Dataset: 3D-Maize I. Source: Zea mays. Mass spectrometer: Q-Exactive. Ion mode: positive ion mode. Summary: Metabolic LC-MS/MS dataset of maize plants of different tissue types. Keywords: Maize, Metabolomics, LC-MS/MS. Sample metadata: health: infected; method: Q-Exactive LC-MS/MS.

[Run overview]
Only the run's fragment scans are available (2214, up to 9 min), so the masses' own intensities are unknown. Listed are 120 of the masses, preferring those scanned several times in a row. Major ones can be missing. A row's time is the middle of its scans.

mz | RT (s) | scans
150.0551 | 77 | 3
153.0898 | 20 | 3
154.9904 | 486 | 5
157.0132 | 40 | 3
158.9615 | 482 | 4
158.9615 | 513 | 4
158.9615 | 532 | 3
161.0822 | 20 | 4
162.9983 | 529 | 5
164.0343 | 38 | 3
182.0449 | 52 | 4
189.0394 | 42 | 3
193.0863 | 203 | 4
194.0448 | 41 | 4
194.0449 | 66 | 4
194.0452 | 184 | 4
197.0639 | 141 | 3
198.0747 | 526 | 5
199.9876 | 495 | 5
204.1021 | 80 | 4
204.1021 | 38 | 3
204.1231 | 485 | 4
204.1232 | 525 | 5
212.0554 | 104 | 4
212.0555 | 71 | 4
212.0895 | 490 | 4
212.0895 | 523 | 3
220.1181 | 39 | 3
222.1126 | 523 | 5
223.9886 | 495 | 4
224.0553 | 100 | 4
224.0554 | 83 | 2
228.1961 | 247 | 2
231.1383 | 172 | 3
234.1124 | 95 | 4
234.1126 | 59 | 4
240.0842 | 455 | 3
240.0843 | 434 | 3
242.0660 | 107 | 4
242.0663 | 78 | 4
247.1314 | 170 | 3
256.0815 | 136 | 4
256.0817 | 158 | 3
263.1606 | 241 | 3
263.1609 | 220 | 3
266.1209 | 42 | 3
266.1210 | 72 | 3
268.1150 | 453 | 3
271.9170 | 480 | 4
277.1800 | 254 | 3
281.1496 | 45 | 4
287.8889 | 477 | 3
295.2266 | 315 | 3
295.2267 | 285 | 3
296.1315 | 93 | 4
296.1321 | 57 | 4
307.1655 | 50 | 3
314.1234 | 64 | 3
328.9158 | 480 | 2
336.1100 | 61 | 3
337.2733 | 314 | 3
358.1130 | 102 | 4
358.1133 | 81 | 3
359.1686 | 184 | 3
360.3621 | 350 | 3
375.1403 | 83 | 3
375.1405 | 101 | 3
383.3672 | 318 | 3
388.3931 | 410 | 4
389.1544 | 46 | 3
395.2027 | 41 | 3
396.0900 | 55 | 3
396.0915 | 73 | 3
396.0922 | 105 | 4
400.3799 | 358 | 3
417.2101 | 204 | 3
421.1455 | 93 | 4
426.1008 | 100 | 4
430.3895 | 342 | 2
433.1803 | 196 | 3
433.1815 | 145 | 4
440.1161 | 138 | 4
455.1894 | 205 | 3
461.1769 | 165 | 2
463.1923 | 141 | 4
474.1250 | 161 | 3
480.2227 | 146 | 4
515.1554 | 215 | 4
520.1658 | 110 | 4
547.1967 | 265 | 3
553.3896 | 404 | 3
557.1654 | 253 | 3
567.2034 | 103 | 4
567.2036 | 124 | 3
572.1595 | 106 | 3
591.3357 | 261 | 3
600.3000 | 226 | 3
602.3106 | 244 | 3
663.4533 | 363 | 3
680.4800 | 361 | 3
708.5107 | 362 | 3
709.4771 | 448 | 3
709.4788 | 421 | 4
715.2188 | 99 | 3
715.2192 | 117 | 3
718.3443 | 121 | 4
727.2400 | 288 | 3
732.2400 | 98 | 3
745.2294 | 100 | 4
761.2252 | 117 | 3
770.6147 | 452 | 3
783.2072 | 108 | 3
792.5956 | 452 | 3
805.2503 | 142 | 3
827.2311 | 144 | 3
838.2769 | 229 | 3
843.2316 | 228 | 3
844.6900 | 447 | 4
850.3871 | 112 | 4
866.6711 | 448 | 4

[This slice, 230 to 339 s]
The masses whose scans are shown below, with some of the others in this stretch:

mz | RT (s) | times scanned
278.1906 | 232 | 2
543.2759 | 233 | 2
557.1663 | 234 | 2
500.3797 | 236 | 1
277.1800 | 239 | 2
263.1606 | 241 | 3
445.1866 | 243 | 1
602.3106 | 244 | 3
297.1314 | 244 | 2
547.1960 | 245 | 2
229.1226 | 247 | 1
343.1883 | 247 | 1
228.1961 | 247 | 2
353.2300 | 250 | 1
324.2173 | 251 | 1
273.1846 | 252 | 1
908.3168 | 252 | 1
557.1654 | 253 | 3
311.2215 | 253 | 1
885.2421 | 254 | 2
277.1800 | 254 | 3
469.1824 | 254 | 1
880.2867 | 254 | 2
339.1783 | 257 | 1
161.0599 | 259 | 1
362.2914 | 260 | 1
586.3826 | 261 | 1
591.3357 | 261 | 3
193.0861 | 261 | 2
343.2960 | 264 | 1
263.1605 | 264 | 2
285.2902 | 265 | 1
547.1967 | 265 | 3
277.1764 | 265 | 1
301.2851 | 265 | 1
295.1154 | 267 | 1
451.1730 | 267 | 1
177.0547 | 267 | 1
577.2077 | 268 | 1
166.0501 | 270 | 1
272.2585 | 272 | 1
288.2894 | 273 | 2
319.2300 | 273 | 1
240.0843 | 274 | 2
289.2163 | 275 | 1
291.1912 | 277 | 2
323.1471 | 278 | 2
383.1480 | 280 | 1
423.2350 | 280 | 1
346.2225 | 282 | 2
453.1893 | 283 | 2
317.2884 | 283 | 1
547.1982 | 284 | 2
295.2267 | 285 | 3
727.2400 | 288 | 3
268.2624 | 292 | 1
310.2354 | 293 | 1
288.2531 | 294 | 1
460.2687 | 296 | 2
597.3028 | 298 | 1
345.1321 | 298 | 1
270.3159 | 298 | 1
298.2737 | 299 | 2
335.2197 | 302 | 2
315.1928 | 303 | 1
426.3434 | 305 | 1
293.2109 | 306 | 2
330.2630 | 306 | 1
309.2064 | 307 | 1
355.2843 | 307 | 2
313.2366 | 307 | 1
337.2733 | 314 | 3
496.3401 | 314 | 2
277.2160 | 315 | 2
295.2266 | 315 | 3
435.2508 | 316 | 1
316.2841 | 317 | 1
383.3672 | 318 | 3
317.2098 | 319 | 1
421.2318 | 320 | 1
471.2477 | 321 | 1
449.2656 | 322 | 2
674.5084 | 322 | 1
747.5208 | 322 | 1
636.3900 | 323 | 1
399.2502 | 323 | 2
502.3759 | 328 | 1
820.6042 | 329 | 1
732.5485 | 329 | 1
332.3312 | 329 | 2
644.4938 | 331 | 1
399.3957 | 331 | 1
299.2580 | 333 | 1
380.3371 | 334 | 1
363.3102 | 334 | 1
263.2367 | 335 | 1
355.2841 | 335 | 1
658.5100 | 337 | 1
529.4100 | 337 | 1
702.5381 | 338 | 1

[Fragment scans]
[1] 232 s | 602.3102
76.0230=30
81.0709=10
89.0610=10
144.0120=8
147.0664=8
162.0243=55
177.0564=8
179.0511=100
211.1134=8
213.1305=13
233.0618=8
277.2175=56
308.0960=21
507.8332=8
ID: Tentative composition C28H48N3O9S+.
Fragment ions: 81.0709 C6H9+; 144.0120 C5H6NO2S+; 147.0664 C6H11O4+; 162.0243 C8H6N2S+•; 179.0511 C8H9N3S+•; 213.1305 C12H21OS+; 233.0618 C4H13N2O9+; 277.2175 C18H29O2+; 308.0960 C15H18NO4S+

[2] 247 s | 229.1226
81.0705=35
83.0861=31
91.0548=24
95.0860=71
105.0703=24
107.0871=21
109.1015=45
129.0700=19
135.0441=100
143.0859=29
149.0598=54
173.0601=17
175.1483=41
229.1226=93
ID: The ion is C15H17O2+.
Fragment ions: 81.0705 C6H9+; 83.0861 C6H11+; 91.0548 C7H7+; 95.0860 C7H11+; 105.0703 C8H9+; 109.1015 C8H13+; 129.0700 C10H9+; 135.0441 C8H7O2+; 143.0859 C11H11+; 149.0598 C9H9O2+; 173.0601 C11H9O2+; 229.1226 precursor

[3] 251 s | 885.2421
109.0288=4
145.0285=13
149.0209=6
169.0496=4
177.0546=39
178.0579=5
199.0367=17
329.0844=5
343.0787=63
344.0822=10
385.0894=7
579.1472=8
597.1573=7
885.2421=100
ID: [M+Na]+ of C40H46O21: COc1cc(C=CC(=O)OCC2OC(COC(C)=O)(OC3OC(COC(C)=O)C(OC(C)=O)C(O)C3OC(C)=O)C(OC(=O)C=Cc3ccc(O)c(OC)c3)C2O)ccc1O, or an isomer much like it. Likely class: Carboxylic acids and derivatives.
Fragment ions: 109.0288 C6H5O2+; 145.0285 C9H5O2+; 149.0209 C6H6NaO3+; 169.0496 C8H9O4+; 177.0546 C10H9O3+; 199.0367 C10H8NaO3+; 329.0844 C12H18NaO9+; 343.0787 C16H16NaO7+; 385.0894 C18H18NaO8+; 579.1472 C28H28NaO12+; 597.1573 C28H30NaO13+; 885.2421 precursor
Chance of each structure for C40H46O21 [M+Na]+: COc1cc(C=CC(=O)OCC2OC(COC(C)=O)(OC3OC(COC(C)=O)C(OC(C)=O)C(O)C3OC(C)=O)C(OC(=O)C=Cc3ccc(O)c(OC)c3)C2O)ccc1O (0.17); COc1cc(C=CC(=O)OCC2OC(COC(C)=O)(OC3OC(COC(C)=O)C(O)C(OC(C)=O)C3OC(C)=O)C(OC(=O)C=Cc3ccc(O)c(OC)c3)C2O)ccc1O (0.10); COc1cc(C=CC(=O)OCC2OC(COC(C)=O)(OC3OC(COC(C)=O)C(OC(C)=O)C(OC(C)=O)C3O)C(OC(=O)C=Cc3ccc(O)c(OC)c3)C2O)ccc1O (0.06); COc1cc(C=CC(=O)OCC2OC(CO)(OC3OC(COC(C)=O)C(OC(C)=O)C(O)C3OC(C)=O)C(OC(=O)C=Cc3ccc(OC(C)=O)c(OC)c3)C2O)ccc1O (in silico) (0.04); not listed (0.63)

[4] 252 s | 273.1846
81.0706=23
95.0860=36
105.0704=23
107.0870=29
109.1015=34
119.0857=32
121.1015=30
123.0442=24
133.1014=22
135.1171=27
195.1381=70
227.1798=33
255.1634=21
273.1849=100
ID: The ion is C18H25O2+.
Fragment ions: 81.0706 C6H9+; 95.0860 C7H11+; 105.0704 C8H9+; 109.1015 C8H13+; 119.0857 C9H11+; 121.1015 C9H13+; 123.0442 C7H7O2+; 133.1014 C10H13+; 135.1171 C10H15+; 195.1381 C12H19O2+; 227.1798 C17H23+; 273.1849 precursor

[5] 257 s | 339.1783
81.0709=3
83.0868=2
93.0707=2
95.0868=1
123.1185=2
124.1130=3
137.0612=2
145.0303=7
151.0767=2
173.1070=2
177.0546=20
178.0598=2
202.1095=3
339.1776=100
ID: Likely formula C16H28O6 ([M+Na]+, ion C16H28NaO6+). Another ion of the same compound would help confirm this.
Fragment ions: 81.0709 C6H9+; 93.0707 C7H9+; 177.0546 C10H9O3+; 339.1776 precursor

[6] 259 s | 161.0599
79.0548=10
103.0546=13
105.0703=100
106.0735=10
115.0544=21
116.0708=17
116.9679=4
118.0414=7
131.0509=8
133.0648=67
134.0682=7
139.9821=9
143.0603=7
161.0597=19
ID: The ion is C10H9O2+. May be an in-source fragment.
Fragment ions: 79.0548 C6H7+; 103.0546 C8H7+; 105.0703 C8H9+; 115.0544 C9H7+; 133.0648 C9H9O+; 161.0597 precursor

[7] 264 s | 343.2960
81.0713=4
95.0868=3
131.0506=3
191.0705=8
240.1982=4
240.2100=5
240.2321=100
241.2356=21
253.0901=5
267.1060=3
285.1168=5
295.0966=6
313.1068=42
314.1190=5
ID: The ion is C19H39N2O3+. Likely class: Carboxylic acids and derivatives.
Fragment ions: 240.2321 C15H30NO+

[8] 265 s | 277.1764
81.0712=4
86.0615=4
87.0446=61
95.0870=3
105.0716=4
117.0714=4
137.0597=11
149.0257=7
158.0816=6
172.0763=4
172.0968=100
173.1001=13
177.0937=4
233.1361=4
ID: Tentative composition C12H25N2O5+.
Fragment ions: 87.0446 C4H7O2+; 137.0597 C8H9O2+; 158.0816 C7H12NO3+; 172.0968 C8H14NO3+

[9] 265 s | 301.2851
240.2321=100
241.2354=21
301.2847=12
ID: Likely lauramidopropyl dimethylamine oxide, CCCCCCCCCCCC(=O)NCCC[N+](C)(C)[O-] or a close isomer (C17H36N2O2, [M+H]+). Likely class: Fatty Acyls.
Fragment ions: 240.2321 C15H30NO+; 301.2847 precursor

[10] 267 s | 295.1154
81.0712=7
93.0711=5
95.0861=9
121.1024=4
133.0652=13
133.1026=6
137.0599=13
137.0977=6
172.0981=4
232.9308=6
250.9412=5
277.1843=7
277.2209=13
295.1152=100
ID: Tentative composition C13H20NaO6+. Another ion of the same compound would help confirm this.

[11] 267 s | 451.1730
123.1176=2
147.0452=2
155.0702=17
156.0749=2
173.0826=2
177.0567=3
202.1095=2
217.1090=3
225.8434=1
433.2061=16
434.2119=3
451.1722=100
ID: Tentative composition C24H28NaO7+. Another ion of the same compound would help confirm this.

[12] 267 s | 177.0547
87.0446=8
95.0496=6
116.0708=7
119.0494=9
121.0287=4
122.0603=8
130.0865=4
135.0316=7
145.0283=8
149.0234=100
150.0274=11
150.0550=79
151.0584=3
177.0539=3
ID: Tentative composition C10H9O3+.
Fragment ions: 95.0496 C6H7O+; 119.0494 C8H7O+; 121.0287 C7H5O2+; 145.0283 C9H5O2+; 149.0234 C8H5O3+; 177.0539 precursor
Chance of each structure for C10H10O4 [M+H-H2O]+: Monoethyl phthalate, CCOC(=O)c1ccccc1C(=O)O (0.15); not listed (0.85)

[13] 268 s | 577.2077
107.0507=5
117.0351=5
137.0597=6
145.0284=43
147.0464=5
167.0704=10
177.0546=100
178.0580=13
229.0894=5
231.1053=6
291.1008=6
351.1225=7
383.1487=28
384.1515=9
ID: The ion is C32H33O10+.
Fragment ions: 137.0597 C8H9O2+; 145.0284 C9H5O2+; 167.0704 C9H11O3+; 177.0546 C10H9O3+; 351.1225 C21H19O5+; 383.1487 C22H23O6+

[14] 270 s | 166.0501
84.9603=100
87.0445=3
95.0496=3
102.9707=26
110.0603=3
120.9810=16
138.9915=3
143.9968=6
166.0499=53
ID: Probably not a sample metabolite as such: calcium adduct ion, CaC2H12N3O3+.

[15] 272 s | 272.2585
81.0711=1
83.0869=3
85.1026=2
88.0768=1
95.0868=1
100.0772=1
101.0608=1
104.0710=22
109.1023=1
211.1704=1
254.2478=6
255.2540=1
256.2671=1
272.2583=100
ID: The ion is C16H34NO2+. A better scan would help confirm this.
Fragment ions: 104.0710 C4H10NO2+; 254.2478 C16H32NO+; 272.2583 precursor

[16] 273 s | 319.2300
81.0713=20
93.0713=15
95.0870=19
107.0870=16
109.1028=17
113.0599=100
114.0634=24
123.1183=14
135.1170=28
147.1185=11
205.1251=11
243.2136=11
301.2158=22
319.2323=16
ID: Tentative composition C17H35O3S+.

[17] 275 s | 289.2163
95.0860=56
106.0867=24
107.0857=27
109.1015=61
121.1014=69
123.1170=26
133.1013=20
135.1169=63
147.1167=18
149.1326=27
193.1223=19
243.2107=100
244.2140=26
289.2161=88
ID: The ion is C19H29O2+. Likely class: Prenol lipids.
Fragment ions: 95.0860 C7H11+; 107.0857 C8H11+; 109.1015 C8H13+; 121.1014 C9H13+; 123.1170 C9H15+; 133.1013 C10H13+; 135.1169 C10H15+; 147.1167 C11H15+; 149.1326 C11H17+; 193.1223 C12H17O2+; 243.2107 C18H27+; 289.2161 precursor

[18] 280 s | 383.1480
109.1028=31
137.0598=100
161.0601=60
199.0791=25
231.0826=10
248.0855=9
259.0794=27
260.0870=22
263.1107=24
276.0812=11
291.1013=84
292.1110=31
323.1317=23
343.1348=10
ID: Tentative composition C20H24NaO6+. This spectrum alone may not be enough to confirm it.
Fragment ions: 137.0598 C8H9O2+; 161.0601 C10H9O2+; 291.1013 C19H15O3+; 292.1110 C19H16O3+•

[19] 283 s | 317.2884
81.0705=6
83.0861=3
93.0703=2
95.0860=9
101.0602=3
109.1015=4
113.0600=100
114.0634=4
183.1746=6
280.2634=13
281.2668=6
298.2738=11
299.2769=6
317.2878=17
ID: The ion is C18H38NO3+. What was isolated is the M+1 isotope of that ion.

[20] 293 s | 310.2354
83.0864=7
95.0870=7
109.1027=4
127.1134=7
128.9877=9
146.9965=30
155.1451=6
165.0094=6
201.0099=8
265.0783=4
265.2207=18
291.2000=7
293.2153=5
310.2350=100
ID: The ion is C16H33NNaO3+. Another ion of the same compound would help confirm this.

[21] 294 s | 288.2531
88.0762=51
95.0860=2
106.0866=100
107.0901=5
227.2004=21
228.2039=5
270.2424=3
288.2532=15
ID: [M+H]+ of C16H33NO3: Lauryl diethanolamide, CCCCCCCCCCCC(=O)N(CCO)CCO, or an isomer much like it. Likely class: Fatty Acyls.
Fragment ions: 88.0762 C4H10NO+; 106.0866 C4H12NO2+; 227.2004 C14H27O2+; 288.2532 precursor
Chance of each structure for C16H33NO3 [M+H]+: Lauryl diethanolamide, CCCCCCCCCCCC(=O)N(CCO)CCO (0.16); not listed (0.84)

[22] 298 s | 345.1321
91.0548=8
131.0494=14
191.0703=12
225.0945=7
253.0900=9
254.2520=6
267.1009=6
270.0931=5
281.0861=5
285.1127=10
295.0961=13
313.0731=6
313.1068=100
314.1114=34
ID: The ion is C19H21O6+.
Fragment ions: 91.0548 C7H7+; 131.0494 C9H7O+; 191.0703 C11H11O3+; 285.1127 C17H17O4+; 295.0961 C18H15O4+; 313.1068 C18H17O5+

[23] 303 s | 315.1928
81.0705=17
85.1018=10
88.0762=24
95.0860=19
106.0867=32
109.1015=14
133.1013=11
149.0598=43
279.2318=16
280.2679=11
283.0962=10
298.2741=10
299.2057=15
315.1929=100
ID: The ion is C18H28NaO3+. Another ion of the same compound would help confirm this.
Fragment ions: 81.0705 C6H9+; 85.1018 C6H13+; 95.0860 C7H11+; 109.1015 C8H13+; 133.1013 C10H13+; 149.0598 C9H9O2+; 315.1929 precursor

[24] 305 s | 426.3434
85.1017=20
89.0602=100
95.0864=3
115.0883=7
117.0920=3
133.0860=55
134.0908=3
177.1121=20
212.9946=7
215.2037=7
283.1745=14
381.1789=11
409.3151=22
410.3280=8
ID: Likely formula C21H44O7 ([M+NH4]+, ion C21H48NO7+). Likely class: Organooxygen compounds.
Fragment ions: 85.1017 C6H13+; 89.0602 C4H9O2+; 133.0860 C6H13O3+; 177.1121 C8H17O4+; 283.1745 C12H27O7+; 409.3151 C21H45O7+
Chance of each structure for C21H44O7 [M+NH4]+: CCCCCCCCCOCCOCCOCCOCCOCCOCCO (0.49); not listed (0.51)

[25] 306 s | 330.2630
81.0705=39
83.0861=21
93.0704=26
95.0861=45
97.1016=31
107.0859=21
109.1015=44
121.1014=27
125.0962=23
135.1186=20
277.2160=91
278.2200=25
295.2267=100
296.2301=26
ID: Likely formula C18H32O4 ([M+NH4]+, ion C18H36NO4+).
Fragment ions: 81.0705 C6H9+; 83.0861 C6H11+; 93.0704 C7H9+; 95.0861 C7H11+; 97.1016 C7H13+; 107.0859 C8H11+; 109.1015 C8H13+; 121.1014 C9H13+; 125.0962 C8H13O+; 277.2160 C18H29O2+; 295.2267 C18H31O3+

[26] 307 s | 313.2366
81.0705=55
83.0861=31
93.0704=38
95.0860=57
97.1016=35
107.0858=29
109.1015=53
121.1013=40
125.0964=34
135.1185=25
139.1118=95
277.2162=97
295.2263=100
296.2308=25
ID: Appears at about the same time as scan 25, and together they fit one molecule, C18H32O4, as [M+NH4]+ there and [M+H]+ here. So this ion is probably C18H33O4+.
Fragment ions: 81.0705 C6H9+; 83.0861 C6H11+; 93.0704 C7H9+; 95.0860 C7H11+; 97.1016 C7H13+; 107.0858 C8H11+; 109.1015 C8H13+; 121.1013 C9H13+; 125.0964 C8H13O+; 139.1118 C9H15O+; 277.2162 C18H29O2+; 295.2263 C18H31O3+

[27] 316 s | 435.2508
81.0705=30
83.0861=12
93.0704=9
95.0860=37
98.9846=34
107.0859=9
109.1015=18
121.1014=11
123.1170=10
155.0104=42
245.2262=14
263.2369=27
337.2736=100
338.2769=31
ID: Likely formula C21H39O7P ([M+H]+, ion C21H40O7P+). Likely class: Glycerophospholipids.
Fragment ions: 81.0705 C6H9+; 83.0861 C6H11+; 93.0704 C7H9+; 95.0860 C7H11+; 98.9846 H4O4P+; 107.0859 C8H11+; 109.1015 C8H13+; 121.1014 C9H13+; 123.1170 C9H15+; 155.0104 C3H8O5P+; 245.2262 C18H29+; 263.2369 C18H31O+; 337.2736 C21H37O3+

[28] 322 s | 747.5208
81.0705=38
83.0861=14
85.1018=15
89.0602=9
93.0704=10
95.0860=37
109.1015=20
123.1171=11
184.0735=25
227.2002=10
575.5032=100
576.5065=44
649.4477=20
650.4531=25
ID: Likely formula C40H75O10P ([M+H]+, ion C40H76O10P+). Likely class: Glycerophospholipids.
Fragment ions: 81.0705 C6H9+; 83.0861 C6H11+; 85.1018 C6H13+; 93.0704 C7H9+; 95.0860 C7H11+; 109.1015 C8H13+; 123.1171 C9H15+; 227.2002 C14H27O2+; 575.5032 C37H67O4+; 649.4477 C34H66O9P+

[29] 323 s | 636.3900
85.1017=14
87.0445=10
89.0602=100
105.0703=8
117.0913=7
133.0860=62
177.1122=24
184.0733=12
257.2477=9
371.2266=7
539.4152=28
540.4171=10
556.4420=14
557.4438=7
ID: Low-mass fragments fit 133.0860 C6H13O3+, 117.0913 C6H13O2+, 105.0703 C8H9+, 89.0602 C4H9O2+, 87.0445 C4H7O2+, 85.1017 C6H13+. Commonly read as 133.0860 (polyethylene glycol unit), 89.0602 (polyethylene glycol unit), though other structures fit.

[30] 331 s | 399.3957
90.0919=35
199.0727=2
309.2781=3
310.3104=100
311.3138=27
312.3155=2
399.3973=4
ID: Likely formula C24H51N2O2 ([M]+, ion C24H51N2O2+). Likely class: Fatty Acyls.
Fragment ions: 90.0919 C4H12NO+; 310.3104 C20H40NO+; 399.3973 precursor
Chance of each structure: 2-hydroxyethyl-dimethyl-[2-(octadecanoylamino)ethyl]azanium, CCCCCCCCCCCCCCCCCC(=O)NCC[N+](C)(C)CCO as [M]+ (0.12); CCCCCCCCCCCCCCCCC(=O)NCCC[N+](C)(C)CCO as [M]+ (0.11); N-[2-[ethyl(2-hydroxyethyl)amino]ethyl]octadecanamide, CCCCCCCCCCCCCCCCCC(=O)NCCN(CC)CCO as [M+H]+ (0.03); not listed (0.74)

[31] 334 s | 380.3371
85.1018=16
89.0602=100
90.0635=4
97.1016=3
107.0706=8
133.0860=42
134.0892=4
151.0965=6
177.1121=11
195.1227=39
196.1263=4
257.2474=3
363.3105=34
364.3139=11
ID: Likely 3,6,9,12-Tetraoxatetracosan-1-ol, CCCCCCCCCCCCOCCOCCOCCOCCO or a close isomer (C20H42O5, [M+NH4]+). Likely class: Organooxygen compounds.
Fragment ions: 85.1018 C6H13+; 107.0706 C4H11O3+; 151.0965 C6H15O4+; 195.1227 C8H19O5+; 363.3105 C20H43O5+

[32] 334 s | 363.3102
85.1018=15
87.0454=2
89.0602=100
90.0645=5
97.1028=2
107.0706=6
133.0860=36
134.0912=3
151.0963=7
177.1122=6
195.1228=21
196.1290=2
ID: Appears at about the same time as scan 31, and the two masses fit one molecule, C20H42O5, as [M+NH4]+ there and [M+H]+ here. The ion is then C20H43O5+.
Fragment ions: 85.1018 C6H13+; 107.0706 C4H11O3+; 151.0963 C6H15O4+; 195.1228 C8H19O5+

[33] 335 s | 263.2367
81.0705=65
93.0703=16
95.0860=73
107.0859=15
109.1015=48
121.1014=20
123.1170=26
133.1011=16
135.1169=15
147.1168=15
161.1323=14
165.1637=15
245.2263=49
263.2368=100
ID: The ion is C18H31O+. Likely class: Fatty Acyls.
Fragment ions: 81.0705 C6H9+; 93.0703 C7H9+; 95.0860 C7H11+; 107.0859 C8H11+; 109.1015 C8H13+; 121.1014 C9H13+; 123.1170 C9H15+; 133.1011 C10H13+; 135.1169 C10H15+; 147.1168 C11H15+; 161.1323 C12H17+; 165.1637 C12H21+; 245.2263 C18H29+; 263.2368 precursor

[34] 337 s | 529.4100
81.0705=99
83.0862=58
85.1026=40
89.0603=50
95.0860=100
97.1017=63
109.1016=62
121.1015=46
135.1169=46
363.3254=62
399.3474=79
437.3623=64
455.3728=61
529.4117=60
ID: Tentative composition C30H57O7+.
Fragment ions: 81.0705 C6H9+; 83.0862 C6H11+; 95.0860 C7H11+; 97.1017 C7H13+; 109.1016 C8H13+; 121.1015 C9H13+; 135.1169 C10H15+; 363.3254 C24H43O2+; 399.3474 C24H47O4+; 437.3623 C27H49O4+; 455.3728 C27H51O5+; 529.4117 precursor

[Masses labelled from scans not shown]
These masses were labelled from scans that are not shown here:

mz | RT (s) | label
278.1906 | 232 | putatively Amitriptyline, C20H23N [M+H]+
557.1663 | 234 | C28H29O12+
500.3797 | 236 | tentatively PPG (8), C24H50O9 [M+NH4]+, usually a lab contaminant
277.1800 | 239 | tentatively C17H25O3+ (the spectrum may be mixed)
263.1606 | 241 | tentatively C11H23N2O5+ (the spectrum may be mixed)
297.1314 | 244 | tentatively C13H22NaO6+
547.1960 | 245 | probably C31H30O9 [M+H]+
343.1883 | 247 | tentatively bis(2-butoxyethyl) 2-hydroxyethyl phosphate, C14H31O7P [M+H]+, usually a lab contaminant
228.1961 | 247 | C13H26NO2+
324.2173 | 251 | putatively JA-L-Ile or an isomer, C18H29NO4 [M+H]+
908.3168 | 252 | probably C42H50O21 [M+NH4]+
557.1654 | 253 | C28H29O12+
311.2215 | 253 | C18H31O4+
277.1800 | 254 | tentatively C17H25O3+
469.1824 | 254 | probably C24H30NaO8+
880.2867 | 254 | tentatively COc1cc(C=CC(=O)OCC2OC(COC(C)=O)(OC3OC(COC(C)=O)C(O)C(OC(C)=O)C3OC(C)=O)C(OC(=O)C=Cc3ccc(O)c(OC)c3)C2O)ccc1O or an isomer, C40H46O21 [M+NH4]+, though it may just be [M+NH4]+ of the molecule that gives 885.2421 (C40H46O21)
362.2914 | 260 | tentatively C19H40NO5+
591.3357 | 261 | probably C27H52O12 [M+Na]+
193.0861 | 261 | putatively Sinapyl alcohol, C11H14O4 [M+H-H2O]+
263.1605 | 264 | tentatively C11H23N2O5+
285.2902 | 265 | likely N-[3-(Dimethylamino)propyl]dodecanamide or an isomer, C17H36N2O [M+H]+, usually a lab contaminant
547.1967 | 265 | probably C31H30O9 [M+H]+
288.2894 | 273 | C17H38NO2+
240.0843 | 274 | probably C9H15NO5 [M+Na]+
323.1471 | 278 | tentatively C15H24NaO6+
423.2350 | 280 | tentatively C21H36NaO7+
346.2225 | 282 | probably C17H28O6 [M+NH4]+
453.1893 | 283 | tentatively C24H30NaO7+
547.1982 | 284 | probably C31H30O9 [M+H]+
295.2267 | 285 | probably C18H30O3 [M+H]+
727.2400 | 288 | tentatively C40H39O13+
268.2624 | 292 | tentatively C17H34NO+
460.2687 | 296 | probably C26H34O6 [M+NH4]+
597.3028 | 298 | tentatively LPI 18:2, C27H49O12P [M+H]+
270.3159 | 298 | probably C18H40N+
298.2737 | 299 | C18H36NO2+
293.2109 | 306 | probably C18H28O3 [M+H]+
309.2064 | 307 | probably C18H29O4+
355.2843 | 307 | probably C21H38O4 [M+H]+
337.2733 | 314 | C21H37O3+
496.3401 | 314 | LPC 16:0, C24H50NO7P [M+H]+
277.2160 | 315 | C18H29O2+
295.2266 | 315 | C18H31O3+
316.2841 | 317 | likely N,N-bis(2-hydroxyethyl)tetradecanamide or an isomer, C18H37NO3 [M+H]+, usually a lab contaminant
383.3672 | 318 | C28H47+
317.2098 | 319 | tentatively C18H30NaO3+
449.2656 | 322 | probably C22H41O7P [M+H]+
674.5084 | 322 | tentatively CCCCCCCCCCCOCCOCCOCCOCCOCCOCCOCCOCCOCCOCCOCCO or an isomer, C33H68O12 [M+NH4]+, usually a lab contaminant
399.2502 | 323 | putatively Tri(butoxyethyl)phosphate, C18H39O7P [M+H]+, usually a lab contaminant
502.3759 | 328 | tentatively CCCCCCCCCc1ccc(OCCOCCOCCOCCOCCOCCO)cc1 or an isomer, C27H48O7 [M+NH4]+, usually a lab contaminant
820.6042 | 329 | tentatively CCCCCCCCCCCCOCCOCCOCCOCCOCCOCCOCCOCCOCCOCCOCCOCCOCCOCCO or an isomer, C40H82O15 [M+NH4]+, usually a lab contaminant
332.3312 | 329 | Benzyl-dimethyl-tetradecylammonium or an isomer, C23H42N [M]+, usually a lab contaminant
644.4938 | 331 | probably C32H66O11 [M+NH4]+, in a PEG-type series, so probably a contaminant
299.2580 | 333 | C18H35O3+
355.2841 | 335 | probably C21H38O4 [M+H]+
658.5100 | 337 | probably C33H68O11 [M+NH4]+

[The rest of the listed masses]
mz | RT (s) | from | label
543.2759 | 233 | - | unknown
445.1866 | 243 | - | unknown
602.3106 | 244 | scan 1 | tentatively C28H48N3O9S+
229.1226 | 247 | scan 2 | C15H17O2+
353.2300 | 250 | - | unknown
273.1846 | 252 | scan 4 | C18H25O2+
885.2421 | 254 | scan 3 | COc1cc(C=CC(=O)OCC2OC(COC(C)=O)(OC3OC(COC(C)=O)C(OC(C)=O)C(O)C3OC(C)=O)C(OC(=O)C=Cc3ccc(O)c(OC)c3)C2O)ccc1O or an isomer, C40H46O21 [M+Na]+
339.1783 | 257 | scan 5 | probably C16H28O6 [M+Na]+
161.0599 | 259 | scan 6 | C10H9O2+
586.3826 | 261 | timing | probably [M+NH4]+ of the molecule that gives 591.3357 (C27H52O12)
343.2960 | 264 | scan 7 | C19H39N2O3+
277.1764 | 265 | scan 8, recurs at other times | tentatively C12H25N2O5+ (perhaps background, or a peak's tail)
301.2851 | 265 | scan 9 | likely lauramidopropyl dimethylamine oxide or an isomer, C17H36N2O2 [M+H]+, usually a lab contaminant
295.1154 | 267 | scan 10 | tentatively C13H20NaO6+
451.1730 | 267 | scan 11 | tentatively C24H28NaO7+
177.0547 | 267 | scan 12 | tentatively C10H9O3+
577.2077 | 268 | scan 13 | C32H33O10+
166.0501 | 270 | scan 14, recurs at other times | probably a calcium adduct ion (perhaps background, or a peak's tail)
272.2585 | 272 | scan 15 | probably C16H34NO2+
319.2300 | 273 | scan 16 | tentatively C17H35O3S+
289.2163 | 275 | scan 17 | C19H29O2+
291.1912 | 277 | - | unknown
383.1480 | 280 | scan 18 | tentatively C20H24NaO6+
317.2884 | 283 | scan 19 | perhaps an isotope peak of C18H38NO3+
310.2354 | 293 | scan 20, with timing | probably [M+Na]+ of the molecule that gives 288.2531 (Lauryl diethanolamide or an isomer), usually a lab contaminant
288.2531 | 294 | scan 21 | Lauryl diethanolamide or an isomer, C16H33NO3 [M+H]+, usually a lab contaminant
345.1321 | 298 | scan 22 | C19H21O6+
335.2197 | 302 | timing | probably [M+Na]+ of the molecule that gives 330.2630 (C18H32O4)
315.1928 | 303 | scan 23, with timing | probably [M+Na]+ of the molecule that gives 293.2109 (C18H28O3)
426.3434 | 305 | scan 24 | probably C21H44O7 [M+NH4]+
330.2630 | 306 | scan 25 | probably C18H32O4 [M+NH4]+
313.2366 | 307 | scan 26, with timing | probably [M+H]+ of the molecule that gives 330.2630 (C18H32O4)
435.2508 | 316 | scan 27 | probably C21H39O7P [M+H]+
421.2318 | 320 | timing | probably [M+Na]+ of the molecule that gives 399.2502 (putatively Tri(butoxyethyl)phosphate), usually a lab contaminant
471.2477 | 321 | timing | probably [M+Na]+ of the molecule that gives 449.2656 (C22H41O7P)
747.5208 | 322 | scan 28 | probably C40H75O10P [M+H]+
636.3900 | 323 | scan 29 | unknown
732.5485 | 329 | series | probably a PEG-type polymer or detergent, in a series with steps of C2H4O
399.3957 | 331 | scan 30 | probably C24H51N2O2 [M]+
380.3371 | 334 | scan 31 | likely 3,6,9,12-Tetraoxatetracosan-1-ol or an isomer, C20H42O5 [M+NH4]+, usually a lab contaminant
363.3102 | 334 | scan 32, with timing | probably [M+H]+ of the molecule that gives 380.3371 (likely 3,6,9,12-Tetraoxatetracosan-1-ol or an isomer), usually a lab contaminant
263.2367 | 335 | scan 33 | C18H31O+
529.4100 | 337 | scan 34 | tentatively C30H57O7+
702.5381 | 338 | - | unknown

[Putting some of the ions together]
- At 261 s, 2 masses probably come from one molecule, C27H52O12: 591.3357 [M+Na]+ and 586.3826 [M+NH4]+.
- At 294 s, 2 masses probably come from one molecule, Lauryl diethanolamide or an isomer (C16H33NO3), usually a lab contaminant: 288.2531 [M+H]+ and 310.2354 [M+Na]+.
- At 306 s, 2 masses probably come from one molecule, C18H28O3: 293.2109 [M+H]+ and 315.1928 [M+Na]+.
- At 306 s, 3 masses probably come from one molecule, C18H32O4: 330.2630 [M+NH4]+, 313.2366 [M+H]+ and 335.2197 [M+Na]+.
- At 322 s, 2 masses probably come from one molecule, C22H41O7P: 449.2656 [M+H]+ and 471.2477 [M+Na]+.
- At 323 s, 2 masses probably come from one molecule, putatively Tri(butoxyethyl)phosphate (C18H39O7P), usually a lab contaminant: 399.2502 [M+H]+ and 421.2318 [M+Na]+.
- At 334 s, 2 masses probably come from one molecule, likely 3,6,9,12-Tetraoxatetracosan-1-ol or an isomer (C20H42O5), usually a lab contaminant: 380.3371 [M+NH4]+ and 363.3102 [M+H]+.